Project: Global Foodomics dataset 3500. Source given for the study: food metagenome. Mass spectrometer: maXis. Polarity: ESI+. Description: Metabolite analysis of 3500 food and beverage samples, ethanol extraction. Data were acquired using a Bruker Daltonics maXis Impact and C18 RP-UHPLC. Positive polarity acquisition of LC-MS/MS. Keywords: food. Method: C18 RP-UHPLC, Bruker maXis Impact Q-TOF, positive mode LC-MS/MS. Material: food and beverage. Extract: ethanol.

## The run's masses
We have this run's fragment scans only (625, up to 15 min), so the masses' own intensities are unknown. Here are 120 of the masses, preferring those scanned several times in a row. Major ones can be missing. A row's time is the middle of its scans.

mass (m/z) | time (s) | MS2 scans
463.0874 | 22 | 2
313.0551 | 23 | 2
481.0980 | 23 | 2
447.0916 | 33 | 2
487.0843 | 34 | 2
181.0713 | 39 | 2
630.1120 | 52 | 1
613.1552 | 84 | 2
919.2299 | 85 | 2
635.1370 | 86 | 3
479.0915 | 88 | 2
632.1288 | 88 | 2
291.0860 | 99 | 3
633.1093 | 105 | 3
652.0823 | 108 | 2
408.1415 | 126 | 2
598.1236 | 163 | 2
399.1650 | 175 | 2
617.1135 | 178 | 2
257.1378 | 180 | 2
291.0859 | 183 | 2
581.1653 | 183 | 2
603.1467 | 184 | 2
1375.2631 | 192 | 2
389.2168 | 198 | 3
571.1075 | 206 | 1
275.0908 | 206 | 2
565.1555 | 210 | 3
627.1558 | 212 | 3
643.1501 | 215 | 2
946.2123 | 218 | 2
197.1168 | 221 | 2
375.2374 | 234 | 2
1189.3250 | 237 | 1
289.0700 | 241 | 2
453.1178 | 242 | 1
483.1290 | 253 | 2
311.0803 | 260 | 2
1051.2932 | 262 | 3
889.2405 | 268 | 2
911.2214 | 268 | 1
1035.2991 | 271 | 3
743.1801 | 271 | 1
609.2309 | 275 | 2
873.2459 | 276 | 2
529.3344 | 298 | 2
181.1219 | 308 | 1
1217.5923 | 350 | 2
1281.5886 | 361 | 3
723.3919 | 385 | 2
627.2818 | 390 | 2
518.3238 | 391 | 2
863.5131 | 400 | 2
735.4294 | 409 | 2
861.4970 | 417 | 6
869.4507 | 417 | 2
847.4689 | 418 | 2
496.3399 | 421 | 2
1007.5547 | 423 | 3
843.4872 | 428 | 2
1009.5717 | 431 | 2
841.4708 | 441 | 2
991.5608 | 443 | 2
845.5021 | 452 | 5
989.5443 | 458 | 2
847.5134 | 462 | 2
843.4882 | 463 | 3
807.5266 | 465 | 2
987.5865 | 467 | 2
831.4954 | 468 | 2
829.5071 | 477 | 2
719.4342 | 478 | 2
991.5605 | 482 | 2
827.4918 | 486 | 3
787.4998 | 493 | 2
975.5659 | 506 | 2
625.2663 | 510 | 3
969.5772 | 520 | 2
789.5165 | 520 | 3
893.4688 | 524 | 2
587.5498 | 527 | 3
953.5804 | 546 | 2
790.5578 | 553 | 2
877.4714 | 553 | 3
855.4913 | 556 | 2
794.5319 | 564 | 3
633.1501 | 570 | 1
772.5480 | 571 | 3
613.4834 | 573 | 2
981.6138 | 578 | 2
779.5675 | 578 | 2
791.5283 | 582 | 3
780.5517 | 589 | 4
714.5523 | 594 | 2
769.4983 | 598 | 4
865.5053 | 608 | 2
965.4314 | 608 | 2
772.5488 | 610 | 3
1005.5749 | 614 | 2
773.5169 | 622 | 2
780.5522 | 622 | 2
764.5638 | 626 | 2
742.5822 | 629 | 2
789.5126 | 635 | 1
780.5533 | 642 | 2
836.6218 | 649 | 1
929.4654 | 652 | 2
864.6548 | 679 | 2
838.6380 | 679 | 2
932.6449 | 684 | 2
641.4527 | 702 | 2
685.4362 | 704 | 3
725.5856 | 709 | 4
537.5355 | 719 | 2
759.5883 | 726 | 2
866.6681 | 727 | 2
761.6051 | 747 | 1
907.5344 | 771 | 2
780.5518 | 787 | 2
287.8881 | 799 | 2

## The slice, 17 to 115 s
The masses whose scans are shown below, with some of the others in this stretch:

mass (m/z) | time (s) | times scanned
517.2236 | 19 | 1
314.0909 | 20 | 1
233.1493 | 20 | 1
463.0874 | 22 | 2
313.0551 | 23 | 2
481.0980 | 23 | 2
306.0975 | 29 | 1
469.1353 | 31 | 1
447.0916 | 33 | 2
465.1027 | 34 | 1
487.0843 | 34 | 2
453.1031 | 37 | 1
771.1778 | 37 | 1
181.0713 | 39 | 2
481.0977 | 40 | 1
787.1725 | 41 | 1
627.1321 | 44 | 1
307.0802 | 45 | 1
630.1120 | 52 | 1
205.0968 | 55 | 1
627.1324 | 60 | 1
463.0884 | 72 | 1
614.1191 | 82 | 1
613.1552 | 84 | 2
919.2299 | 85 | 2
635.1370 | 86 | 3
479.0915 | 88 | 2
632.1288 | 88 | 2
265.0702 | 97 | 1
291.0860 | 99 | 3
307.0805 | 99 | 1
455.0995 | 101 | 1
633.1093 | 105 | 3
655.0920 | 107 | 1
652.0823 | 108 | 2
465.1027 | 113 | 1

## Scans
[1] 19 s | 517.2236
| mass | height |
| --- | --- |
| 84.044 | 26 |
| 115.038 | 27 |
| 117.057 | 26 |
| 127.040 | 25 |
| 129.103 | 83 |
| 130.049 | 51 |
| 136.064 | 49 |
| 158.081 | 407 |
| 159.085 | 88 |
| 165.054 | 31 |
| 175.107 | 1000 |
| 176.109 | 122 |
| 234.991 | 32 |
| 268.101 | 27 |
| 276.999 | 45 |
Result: Low-mass fragments fit 158.081 C7H12NO3+, 130.049 C5H8NO3+.

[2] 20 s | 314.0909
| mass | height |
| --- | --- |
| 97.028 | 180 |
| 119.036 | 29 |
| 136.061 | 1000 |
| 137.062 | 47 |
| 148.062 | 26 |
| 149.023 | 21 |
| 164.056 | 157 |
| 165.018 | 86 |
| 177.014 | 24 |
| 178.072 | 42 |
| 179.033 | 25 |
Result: Formula C11H15N5O4S, ion [M+H]+. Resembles 5'-Deoxy-5'-(methylsulfinyl)adenosine (C1(n2cnc3c(N)ncnc32)OC(CS(C)=O)C(O)C1O) but not peak for peak; possibly an isomer.
Peak assignments:
- 97.028 C5H5O2+
- 119.036 C5H3N4+
- 136.061 C5H6N5+
- 148.062 C6H6N5+
- 164.056 C6H6N5O+
- 178.072 C7H8N5O+

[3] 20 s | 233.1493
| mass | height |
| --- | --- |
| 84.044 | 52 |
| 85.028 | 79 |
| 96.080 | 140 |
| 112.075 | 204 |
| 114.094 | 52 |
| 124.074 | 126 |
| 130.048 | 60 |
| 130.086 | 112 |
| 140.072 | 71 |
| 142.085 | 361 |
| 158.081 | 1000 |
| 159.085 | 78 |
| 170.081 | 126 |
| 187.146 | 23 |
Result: C10H21N2O4+; most likely C10H20N2O4 as [M+H]+. No structure assigned.
Peak assignments:
- 84.044 C4H6NO+
- 85.028 C4H5O2+
- 96.080 C6H10N+
- 112.075 C6H10NO+
- 130.086 C6H12NO2+
- 142.085 C7H12NO2+ (loss of C3H9NO2)
- 158.081 C7H12NO3+ (loss of C3H9NO)
- 170.081 C8H12NO3+
Ranked candidates for C10H20N2O4 [M+H]+:
- CCNC(=O)CCC(NCC(C)O)C(=O)O (in silico) 0.17
- none of these 0.83

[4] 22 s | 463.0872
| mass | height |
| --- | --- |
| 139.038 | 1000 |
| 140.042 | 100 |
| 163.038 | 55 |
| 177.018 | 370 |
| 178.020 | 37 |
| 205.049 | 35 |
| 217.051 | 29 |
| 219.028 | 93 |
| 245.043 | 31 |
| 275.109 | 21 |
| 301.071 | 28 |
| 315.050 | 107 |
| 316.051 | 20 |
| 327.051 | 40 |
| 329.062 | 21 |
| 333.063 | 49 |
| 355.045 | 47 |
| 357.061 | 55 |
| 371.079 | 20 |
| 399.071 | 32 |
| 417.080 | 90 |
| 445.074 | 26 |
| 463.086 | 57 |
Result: Composition C21H19O12+; not identified further.
Peak assignments:
- 139.038 C7H7O3+
- 163.038 C9H7O3+
- 177.018 C9H5O4+
- 219.028 C11H7O5+
- 315.050 C16H11O7+
- 355.045 C18H11O8+
- 357.061 C18H13O8+
- 417.080 C20H17O10+ (loss of CH2O2)
- 463.086 C21H19O12+ (precursor)

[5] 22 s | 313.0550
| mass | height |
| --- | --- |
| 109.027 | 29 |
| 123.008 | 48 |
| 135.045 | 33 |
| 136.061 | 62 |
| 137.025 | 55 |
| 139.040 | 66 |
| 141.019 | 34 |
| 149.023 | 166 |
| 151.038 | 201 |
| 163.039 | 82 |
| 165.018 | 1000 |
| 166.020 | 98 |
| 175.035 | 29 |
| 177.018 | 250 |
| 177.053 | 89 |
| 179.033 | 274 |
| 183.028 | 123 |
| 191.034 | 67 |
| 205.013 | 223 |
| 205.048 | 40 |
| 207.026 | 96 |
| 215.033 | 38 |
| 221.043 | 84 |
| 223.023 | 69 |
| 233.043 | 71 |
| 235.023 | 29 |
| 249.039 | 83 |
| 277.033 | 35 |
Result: Composition C13H13O9+; not identified further.
Peak assignments:
- 149.023 C8H5O3+
- 151.038 C8H7O3+
- 163.039 C9H7O3+
- 165.018 C8H5O4+
- 177.018 C9H5O4+
- 177.053 C10H9O3+
- 179.033 C9H7O4+
- 183.028 C8H7O5+
- 191.034 C10H7O4+
- 205.048 C11H9O4+
- 221.043 C11H9O5+ (loss of C2H4O4)
- 223.023 C10H7O6+ (loss of C3H6O3)
- 233.043 C12H9O5+ (loss of CH4O4)
- 249.039 C12H9O6+ (loss of CH2O2 + H2O)

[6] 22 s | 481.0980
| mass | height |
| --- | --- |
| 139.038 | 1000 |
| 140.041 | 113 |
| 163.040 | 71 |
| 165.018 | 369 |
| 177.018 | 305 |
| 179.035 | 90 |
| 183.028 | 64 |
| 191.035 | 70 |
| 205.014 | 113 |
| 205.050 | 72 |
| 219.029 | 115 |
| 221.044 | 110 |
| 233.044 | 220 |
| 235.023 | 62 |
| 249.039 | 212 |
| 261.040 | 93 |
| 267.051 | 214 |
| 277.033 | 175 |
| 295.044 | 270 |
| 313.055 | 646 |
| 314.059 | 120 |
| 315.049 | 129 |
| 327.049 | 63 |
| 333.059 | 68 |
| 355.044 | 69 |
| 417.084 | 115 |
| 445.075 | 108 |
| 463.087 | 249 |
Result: Tentatively O=C1OC(C(O)CO)C2(O)Oc3cc(O)c4c(c3C12O)OC(c1cc(O)c(O)c(O)c1)C(O)C4 (C21H20O13, [M+H]+).
Peak assignments:
- 139.038 C7H7O3+
- 165.018 C8H5O4+
- 177.018 C9H5O4+
- 183.028 C8H7O5+
- 205.050 C11H9O4+
- 219.029 C11H7O5+
- 221.044 C11H9O5+
- 233.044 C12H9O5+
- 235.023 C11H7O6+
- 249.039 C12H9O6+
- 261.040 C13H9O6+
- 277.033 C13H9O7+
- 295.044 C13H11O8+
- 313.055 C13H13O9+
- 315.049 C16H11O7+
- 327.049 C17H11O7+
- 333.059 C16H13O8+
- 355.044 C18H11O8+
- 445.075 C21H17O11+ (loss of 2 H2O)
- 463.087 C21H19O12+ (loss of H2O)
Ranked candidates for C21H20O13 [M+H]+:
- O=C1OC(C(O)CO)C2(O)Oc3cc(O)c4c(c3C12O)OC(c1cc(O)c(O)c(O)c1)C(O)C4 0.56
- O=C1OC(C(O)COc2c(O)cc(O)c3c2OC(c2cc(O)c(O)c(O)c2)C(O)C3)C(O)=C1O 0.04
- none of these 0.40

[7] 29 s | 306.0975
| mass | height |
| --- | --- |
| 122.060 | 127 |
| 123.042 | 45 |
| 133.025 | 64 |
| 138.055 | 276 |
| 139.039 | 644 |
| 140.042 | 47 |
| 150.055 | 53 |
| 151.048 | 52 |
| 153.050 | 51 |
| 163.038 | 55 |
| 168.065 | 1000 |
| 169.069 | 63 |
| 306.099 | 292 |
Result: C15H16NO6+; most likely C15H15NO6 as [M+H]+. No structure assigned.
Peak assignments:
- 122.060 C7H8NO+
- 138.055 C7H8NO2+
- 139.039 C7H7O3+
- 150.055 C8H8NO2+
- 163.038 C9H7O3+
- 168.065 C8H10NO3+
- 306.099 C15H16NO6+ (precursor)
Ranked candidates for C15H15NO6 [M+H]+:
- Nc1c(O)cc(C2Oc3cc(O)cc(O)c3CC2O)cc1O 0.15
- Nc1cc(C2Oc3cc(O)cc(O)c3CC2O)cc(O)c1O (in silico) 0.04
- none of these 0.81

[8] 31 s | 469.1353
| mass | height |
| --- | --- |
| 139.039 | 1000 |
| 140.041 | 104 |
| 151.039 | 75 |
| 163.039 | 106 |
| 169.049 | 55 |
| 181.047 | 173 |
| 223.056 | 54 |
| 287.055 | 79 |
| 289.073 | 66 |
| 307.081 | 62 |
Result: C21H25O12+; most likely C21H24O12 as [M+H]+. No structure assigned. Class: Flavonoids.
Peak assignments:
- 139.039 C7H7O3+
- 151.039 C8H7O3+
- 163.039 C9H7O3+
- 169.049 C8H9O4+
- 287.055 C15H11O6+
- 307.081 C15H15O7+

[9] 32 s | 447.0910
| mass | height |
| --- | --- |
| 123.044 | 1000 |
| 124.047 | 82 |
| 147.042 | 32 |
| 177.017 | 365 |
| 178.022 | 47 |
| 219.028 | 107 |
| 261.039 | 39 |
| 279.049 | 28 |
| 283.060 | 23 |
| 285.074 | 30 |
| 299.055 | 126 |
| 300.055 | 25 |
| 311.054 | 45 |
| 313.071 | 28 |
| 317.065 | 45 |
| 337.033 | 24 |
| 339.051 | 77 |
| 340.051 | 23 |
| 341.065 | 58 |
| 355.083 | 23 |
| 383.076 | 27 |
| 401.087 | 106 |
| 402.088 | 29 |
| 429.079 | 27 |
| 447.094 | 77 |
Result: Composition C21H19O11+; not identified further.
Peak assignments:
- 123.044 C7H7O2+
- 177.017 C9H5O4+
- 219.028 C11H7O5+
- 299.055 C16H11O6+
- 311.054 C17H11O6+
- 317.065 C16H13O7+
- 339.051 C18H11O7+
- 341.065 C18H13O7+
- 401.087 C20H17O9+ (loss of CH2O2)
- 447.094 C21H19O11+ (precursor)

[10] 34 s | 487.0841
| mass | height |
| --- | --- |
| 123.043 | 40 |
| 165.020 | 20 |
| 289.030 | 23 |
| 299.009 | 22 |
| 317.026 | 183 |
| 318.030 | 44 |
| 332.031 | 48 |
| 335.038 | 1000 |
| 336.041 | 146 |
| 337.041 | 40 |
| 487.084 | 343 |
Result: Tentative composition C21H20NaO12+.
Peak assignments:
- 123.043 C7H7O2+
- 317.026 C13H10NaO8+
- 487.084 C21H20NaO12+ (precursor)

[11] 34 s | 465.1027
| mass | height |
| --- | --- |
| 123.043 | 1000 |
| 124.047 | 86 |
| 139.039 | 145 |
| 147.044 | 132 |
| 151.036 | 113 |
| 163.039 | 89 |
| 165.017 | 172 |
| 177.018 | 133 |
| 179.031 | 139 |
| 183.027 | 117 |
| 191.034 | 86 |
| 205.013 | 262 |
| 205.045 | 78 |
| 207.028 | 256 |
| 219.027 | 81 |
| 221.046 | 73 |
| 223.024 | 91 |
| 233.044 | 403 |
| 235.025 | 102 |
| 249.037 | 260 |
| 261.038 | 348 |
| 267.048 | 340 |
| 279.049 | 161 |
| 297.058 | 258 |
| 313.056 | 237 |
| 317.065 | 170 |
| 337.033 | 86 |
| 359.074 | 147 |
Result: Composition C21H21O12+; not identified further.
Peak assignments:
- 123.043 C7H7O2+
- 139.039 C7H7O3+
- 147.044 C9H7O2+
- 163.039 C9H7O3+
- 165.017 C8H5O4+
- 177.018 C9H5O4+
- 183.027 C8H7O5+
- 191.034 C10H7O4+
- 207.028 C10H7O5+
- 219.027 C11H7O5+
- 223.024 C10H7O6+
- 233.044 C12H9O5+
- 261.038 C13H9O6+
- 267.048 C12H11O7+
- 279.049 C13H11O7+
- 297.058 C13H13O8+
- 313.056 C13H13O9+
- 317.065 C16H13O7+
- 359.074 C18H15O8+

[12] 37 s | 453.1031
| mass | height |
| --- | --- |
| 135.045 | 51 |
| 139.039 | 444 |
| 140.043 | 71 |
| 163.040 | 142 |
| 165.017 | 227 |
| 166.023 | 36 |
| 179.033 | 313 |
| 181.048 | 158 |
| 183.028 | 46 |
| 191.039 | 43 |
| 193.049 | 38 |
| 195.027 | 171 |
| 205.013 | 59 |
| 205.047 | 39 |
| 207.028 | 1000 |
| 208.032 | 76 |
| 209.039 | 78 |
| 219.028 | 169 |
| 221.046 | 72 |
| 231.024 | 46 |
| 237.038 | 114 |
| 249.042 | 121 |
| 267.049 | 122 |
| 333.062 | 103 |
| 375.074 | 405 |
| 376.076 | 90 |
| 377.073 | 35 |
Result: C20H21O12+; most likely C20H20O12 as [M+H]+. No structure assigned.
Peak assignments:
- 139.039 C7H7O3+
- 165.017 C8H5O4+
- 179.033 C9H7O4+
- 181.048 C9H9O4+
- 183.028 C8H7O5+
- 195.027 C9H7O5+
- 207.028 C10H7O5+
- 219.028 C11H7O5+
- 237.038 C11H9O6+
- 267.049 C12H11O7+

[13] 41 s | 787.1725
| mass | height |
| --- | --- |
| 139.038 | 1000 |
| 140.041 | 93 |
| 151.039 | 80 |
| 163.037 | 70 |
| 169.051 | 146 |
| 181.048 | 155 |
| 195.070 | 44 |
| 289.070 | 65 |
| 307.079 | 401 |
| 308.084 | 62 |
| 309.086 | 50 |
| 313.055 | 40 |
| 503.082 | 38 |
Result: Tentative composition C36H35O20+.
Peak assignments:
- 139.038 C7H7O3+
- 151.039 C8H7O3+
- 181.048 C9H9O4+
- 289.070 C15H13O6+
- 307.079 C15H15O7+

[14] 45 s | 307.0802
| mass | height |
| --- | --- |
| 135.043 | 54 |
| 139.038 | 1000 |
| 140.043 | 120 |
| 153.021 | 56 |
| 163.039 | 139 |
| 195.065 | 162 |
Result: Level 2: Epigallocatechin | C15H14O7 | [M+H]+ | Oc1cc(O)c2c(c1)OC(c1cc(O)c(O)c(O)c1)C(O)C2.
Peak assignments:
- 135.043 C8H7O2+
- 139.038 C7H7O3+
- 163.039 C9H7O3+
- 195.065 C10H11O4+

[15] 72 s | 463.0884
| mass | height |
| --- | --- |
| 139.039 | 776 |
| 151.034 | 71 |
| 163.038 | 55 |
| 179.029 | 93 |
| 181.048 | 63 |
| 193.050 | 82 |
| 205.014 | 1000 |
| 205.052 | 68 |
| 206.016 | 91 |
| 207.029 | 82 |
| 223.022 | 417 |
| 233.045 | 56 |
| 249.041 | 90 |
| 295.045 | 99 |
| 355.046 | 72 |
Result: Ranked ion formulas (unconfirmed): C22H15N4O8+ 0.09.

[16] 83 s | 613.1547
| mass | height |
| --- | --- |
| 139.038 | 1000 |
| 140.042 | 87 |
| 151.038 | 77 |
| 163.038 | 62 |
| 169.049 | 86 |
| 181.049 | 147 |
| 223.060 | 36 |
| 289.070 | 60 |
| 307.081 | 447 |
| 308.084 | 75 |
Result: Composition C30H29O14+; not identified further. Class: Flavonoids.
Peak assignments:
- 139.038 C7H7O3+
- 151.038 C8H7O3+
- 163.038 C9H7O3+
- 169.049 C8H9O4+
- 181.049 C9H9O4+
- 289.070 C15H13O6+
- 307.081 C15H15O7+

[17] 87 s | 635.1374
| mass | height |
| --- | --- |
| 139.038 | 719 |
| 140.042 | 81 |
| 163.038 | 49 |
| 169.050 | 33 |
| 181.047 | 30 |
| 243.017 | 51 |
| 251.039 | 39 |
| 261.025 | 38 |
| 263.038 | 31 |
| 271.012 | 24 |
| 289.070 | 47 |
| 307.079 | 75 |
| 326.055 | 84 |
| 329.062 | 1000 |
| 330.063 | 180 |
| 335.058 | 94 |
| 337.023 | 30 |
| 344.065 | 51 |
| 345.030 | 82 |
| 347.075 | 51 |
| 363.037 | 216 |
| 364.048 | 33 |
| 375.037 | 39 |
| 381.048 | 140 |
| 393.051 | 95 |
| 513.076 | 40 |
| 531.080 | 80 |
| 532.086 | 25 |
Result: Composition C30H28NaO14+; not identified further.
Peak assignments:
- 139.038 C7H7O3+
- 163.038 C9H7O3+
- 289.070 C15H13O6+
- 329.062 C15H14NaO7+
- 347.075 C17H15O8+

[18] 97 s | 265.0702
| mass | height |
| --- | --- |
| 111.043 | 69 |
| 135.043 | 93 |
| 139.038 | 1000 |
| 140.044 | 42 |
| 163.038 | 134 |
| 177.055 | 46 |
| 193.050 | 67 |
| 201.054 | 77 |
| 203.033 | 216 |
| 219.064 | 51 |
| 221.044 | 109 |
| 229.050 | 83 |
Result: C13H13O6+; most likely C13H12O6 as [M+H]+. No structure assigned.
Peak assignments:
- 111.043 C6H7O2+
- 135.043 C8H7O2+
- 139.038 C7H7O3+
- 163.038 C9H7O3+
- 193.050 C10H9O4+ (loss of C3H4O2)
- 201.054 C12H9O3+ (loss of CH2O2 + H2O)
- 203.033 C11H7O4+ (loss of C2H6O2)
- 219.064 C12H11O4+ (loss of CH2O2)
- 221.044 C11H9O5+ (loss of C2H4O)
- 229.050 C13H9O4+ (loss of 2 H2O)

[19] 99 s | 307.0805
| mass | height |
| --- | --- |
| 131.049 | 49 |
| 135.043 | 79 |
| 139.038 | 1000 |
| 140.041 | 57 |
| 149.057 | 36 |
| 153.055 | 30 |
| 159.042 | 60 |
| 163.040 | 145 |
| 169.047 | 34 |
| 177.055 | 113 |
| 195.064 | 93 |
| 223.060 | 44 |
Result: Neutral formula C15H14O7 ([M+H]+); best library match Epigallocatechin, SMILES Oc1cc(O)c2c(c1)OC(c1cc(O)c(O)c(O)c1)C(O)C2.
Peak assignments:
- 135.043 C8H7O2+
- 139.038 C7H7O3+
- 153.055 C8H9O3+
- 177.055 C10H9O3+
- 195.064 C10H11O4+
- 223.060 C11H11O5+ (loss of C4H4O2)

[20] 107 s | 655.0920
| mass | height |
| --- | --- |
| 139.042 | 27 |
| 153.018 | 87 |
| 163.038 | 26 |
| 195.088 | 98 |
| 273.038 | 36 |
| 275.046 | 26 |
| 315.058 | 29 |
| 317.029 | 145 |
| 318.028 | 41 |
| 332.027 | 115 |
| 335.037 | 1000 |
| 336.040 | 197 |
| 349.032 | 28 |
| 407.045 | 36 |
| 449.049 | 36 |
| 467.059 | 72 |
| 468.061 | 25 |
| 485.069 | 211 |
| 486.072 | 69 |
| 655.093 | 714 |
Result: C28H24NaO17+; most likely C28H24O17 as [M+Na]+. No structure assigned.
Peak assignments:
- 153.018 C7H5O4+
- 317.029 C15H9O8+
- 332.027 C17H9NaO6+•
- 655.093 C28H24NaO17+ (precursor)
Ranked candidates for C28H24O17 [M+Na]+:
- O=C(OC1Cc2c(O)cc3c(c2OC1c1cc(O)c(O)c(O)c1)C1(O)C(=O)OC(C(O)CO)C1(O)O3)c1cc(O)c(O)c(O)c1 0.21
- O=C1OC(C(O)COc2c(O)cc(O)c3c2OC(c2cc(O)c(O)c(O)c2)C(OC(=O)c2cc(O)c(O)c(O)c2)C3)C(O)=C1O 0.03
- none of these 0.76

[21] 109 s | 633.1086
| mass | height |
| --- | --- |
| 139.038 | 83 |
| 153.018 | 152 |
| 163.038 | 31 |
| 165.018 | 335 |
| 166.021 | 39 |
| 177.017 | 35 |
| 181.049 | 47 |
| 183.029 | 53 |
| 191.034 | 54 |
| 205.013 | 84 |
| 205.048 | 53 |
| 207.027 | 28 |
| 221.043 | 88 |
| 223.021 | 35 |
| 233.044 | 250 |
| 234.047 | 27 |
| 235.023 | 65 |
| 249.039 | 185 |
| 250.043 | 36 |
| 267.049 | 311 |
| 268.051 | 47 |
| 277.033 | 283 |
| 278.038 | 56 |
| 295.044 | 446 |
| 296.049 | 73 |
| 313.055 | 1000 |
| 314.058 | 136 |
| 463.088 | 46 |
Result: Appears at about the same time as scan 20, and together they fit one molecule, C28H24O17, as [M+Na]+ there and [M+H]+ here. That would make the ion C28H25O17+.
Peak assignments:
- 139.038 C7H7O3+
- 153.018 C7H5O4+
- 165.018 C8H5O4+
- 181.049 C9H9O4+
- 183.029 C8H7O5+
- 191.034 C10H7O4+
- 205.048 C11H9O4+
- 221.043 C11H9O5+
- 233.044 C12H9O5+
- 235.023 C11H7O6+
- 249.039 C12H9O6+
- 267.049 C12H11O7+
- 277.033 C13H9O7+
- 295.044 C13H11O8+
- 313.055 C13H13O9+
- 463.088 C21H19O12+
Ranked candidates for C28H24O17 [M+H]+:
- O=C(OC1Cc2c(O)cc3c(c2OC1c1cc(O)c(O)c(O)c1)C1(O)C(=O)OC(C(O)CO)C1(O)O3)c1cc(O)c(O)c(O)c1 0.37
- O=C1OC(C(O)COc2c(O)cc(O)c3c2OC(c2cc(O)c(O)c(O)c2)C(OC(=O)c2cc(O)c(O)c(O)c2)C3)C(O)=C1O 0.03
- none of these 0.60

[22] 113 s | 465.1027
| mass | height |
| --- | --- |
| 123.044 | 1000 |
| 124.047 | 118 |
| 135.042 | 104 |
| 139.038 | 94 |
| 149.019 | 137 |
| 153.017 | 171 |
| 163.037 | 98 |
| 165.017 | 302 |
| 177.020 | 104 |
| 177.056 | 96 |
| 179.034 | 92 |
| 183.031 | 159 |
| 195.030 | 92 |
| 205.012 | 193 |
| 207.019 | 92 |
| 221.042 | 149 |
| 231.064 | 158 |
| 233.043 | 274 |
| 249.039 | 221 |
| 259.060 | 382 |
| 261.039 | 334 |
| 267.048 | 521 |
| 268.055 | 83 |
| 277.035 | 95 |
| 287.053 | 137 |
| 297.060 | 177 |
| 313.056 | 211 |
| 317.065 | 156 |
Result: Tentative composition C21H21O12+.
Peak assignments:
- 123.044 C7H7O2+
- 139.038 C7H7O3+
- 153.017 C7H5O4+
- 165.017 C8H5O4+
- 179.034 C9H7O4+
- 231.064 C13H11O4+
- 233.043 C12H9O5+
- 249.039 C12H9O6+
- 259.060 C14H11O5+
- 261.039 C13H9O6+
- 267.048 C12H11O7+
- 277.035 C13H9O7+
- 287.053 C15H11O6+
- 297.060 C13H13O8+
- 313.056 C13H13O9+
- 317.065 C16H13O7+

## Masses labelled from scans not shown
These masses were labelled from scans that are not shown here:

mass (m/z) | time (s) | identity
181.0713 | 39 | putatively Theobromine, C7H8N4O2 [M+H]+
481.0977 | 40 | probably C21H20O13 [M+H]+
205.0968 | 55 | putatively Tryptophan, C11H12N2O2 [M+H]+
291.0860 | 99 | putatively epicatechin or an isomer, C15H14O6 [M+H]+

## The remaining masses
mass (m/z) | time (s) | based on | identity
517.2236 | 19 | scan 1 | no label
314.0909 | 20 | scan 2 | tentatively 5'-Deoxy-5'-(methylsulfinyl)adenosine or an isomer, C11H15N5O4S [M+H]+
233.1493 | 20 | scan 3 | probably C10H20N2O4 [M+H]+
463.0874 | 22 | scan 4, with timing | probably [M+H-H2O]+ of the molecule that gives 481.0980 (C21H20O13)
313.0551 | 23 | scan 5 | C13H13O9+
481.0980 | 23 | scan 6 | tentatively O=C1OC(C(O)CO)C2(O)Oc3cc(O)c4c(c3C12O)OC(c1cc(O)c(O)c(O)c1)C(O)C4, C21H20O13 [M+H]+
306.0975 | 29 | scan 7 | probably C15H15NO6 [M+H]+
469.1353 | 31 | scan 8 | probably C21H24O12 [M+H]+
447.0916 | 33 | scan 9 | C21H19O11+
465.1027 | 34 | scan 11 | C21H21O12+
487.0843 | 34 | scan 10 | tentatively C21H20NaO12+
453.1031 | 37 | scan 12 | probably C20H20O12 [M+H]+
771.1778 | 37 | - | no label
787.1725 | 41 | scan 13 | tentatively C36H35O20+
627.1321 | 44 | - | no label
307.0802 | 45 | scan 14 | putatively Epigallocatechin, C15H14O7 [M+H]+
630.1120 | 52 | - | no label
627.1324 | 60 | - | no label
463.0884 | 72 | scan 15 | no label
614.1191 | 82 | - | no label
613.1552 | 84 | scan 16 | C30H29O14+
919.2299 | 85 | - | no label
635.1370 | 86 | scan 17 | C30H28NaO14+
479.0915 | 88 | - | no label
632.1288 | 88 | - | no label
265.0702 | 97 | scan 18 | probably C13H12O6 [M+H]+
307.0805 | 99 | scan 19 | putatively Epigallocatechin, C15H14O7 [M+H]+
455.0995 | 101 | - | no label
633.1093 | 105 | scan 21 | probably C28H24O17 [M+H]+
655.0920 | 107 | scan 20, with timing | probably [M+Na]+ of the molecule that gives 633.1093 (C28H24O17)
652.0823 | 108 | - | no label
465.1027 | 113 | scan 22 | tentatively C21H21O12+

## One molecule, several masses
- At 23 s, 2 masses probably come from one molecule, tentatively O=C1OC(C(O)CO)C2(O)Oc3cc(O)c4c(c3C12O)OC(c1cc(O)c(O)c(O)c1)C(O)C4 (C21H20O13): 481.0980 [M+H]+ and 463.0874 [M+H-H2O]+.
- At 105 s, 2 masses probably come from one molecule, C28H24O17: 633.1093 [M+H]+ and 655.0920 [M+Na]+.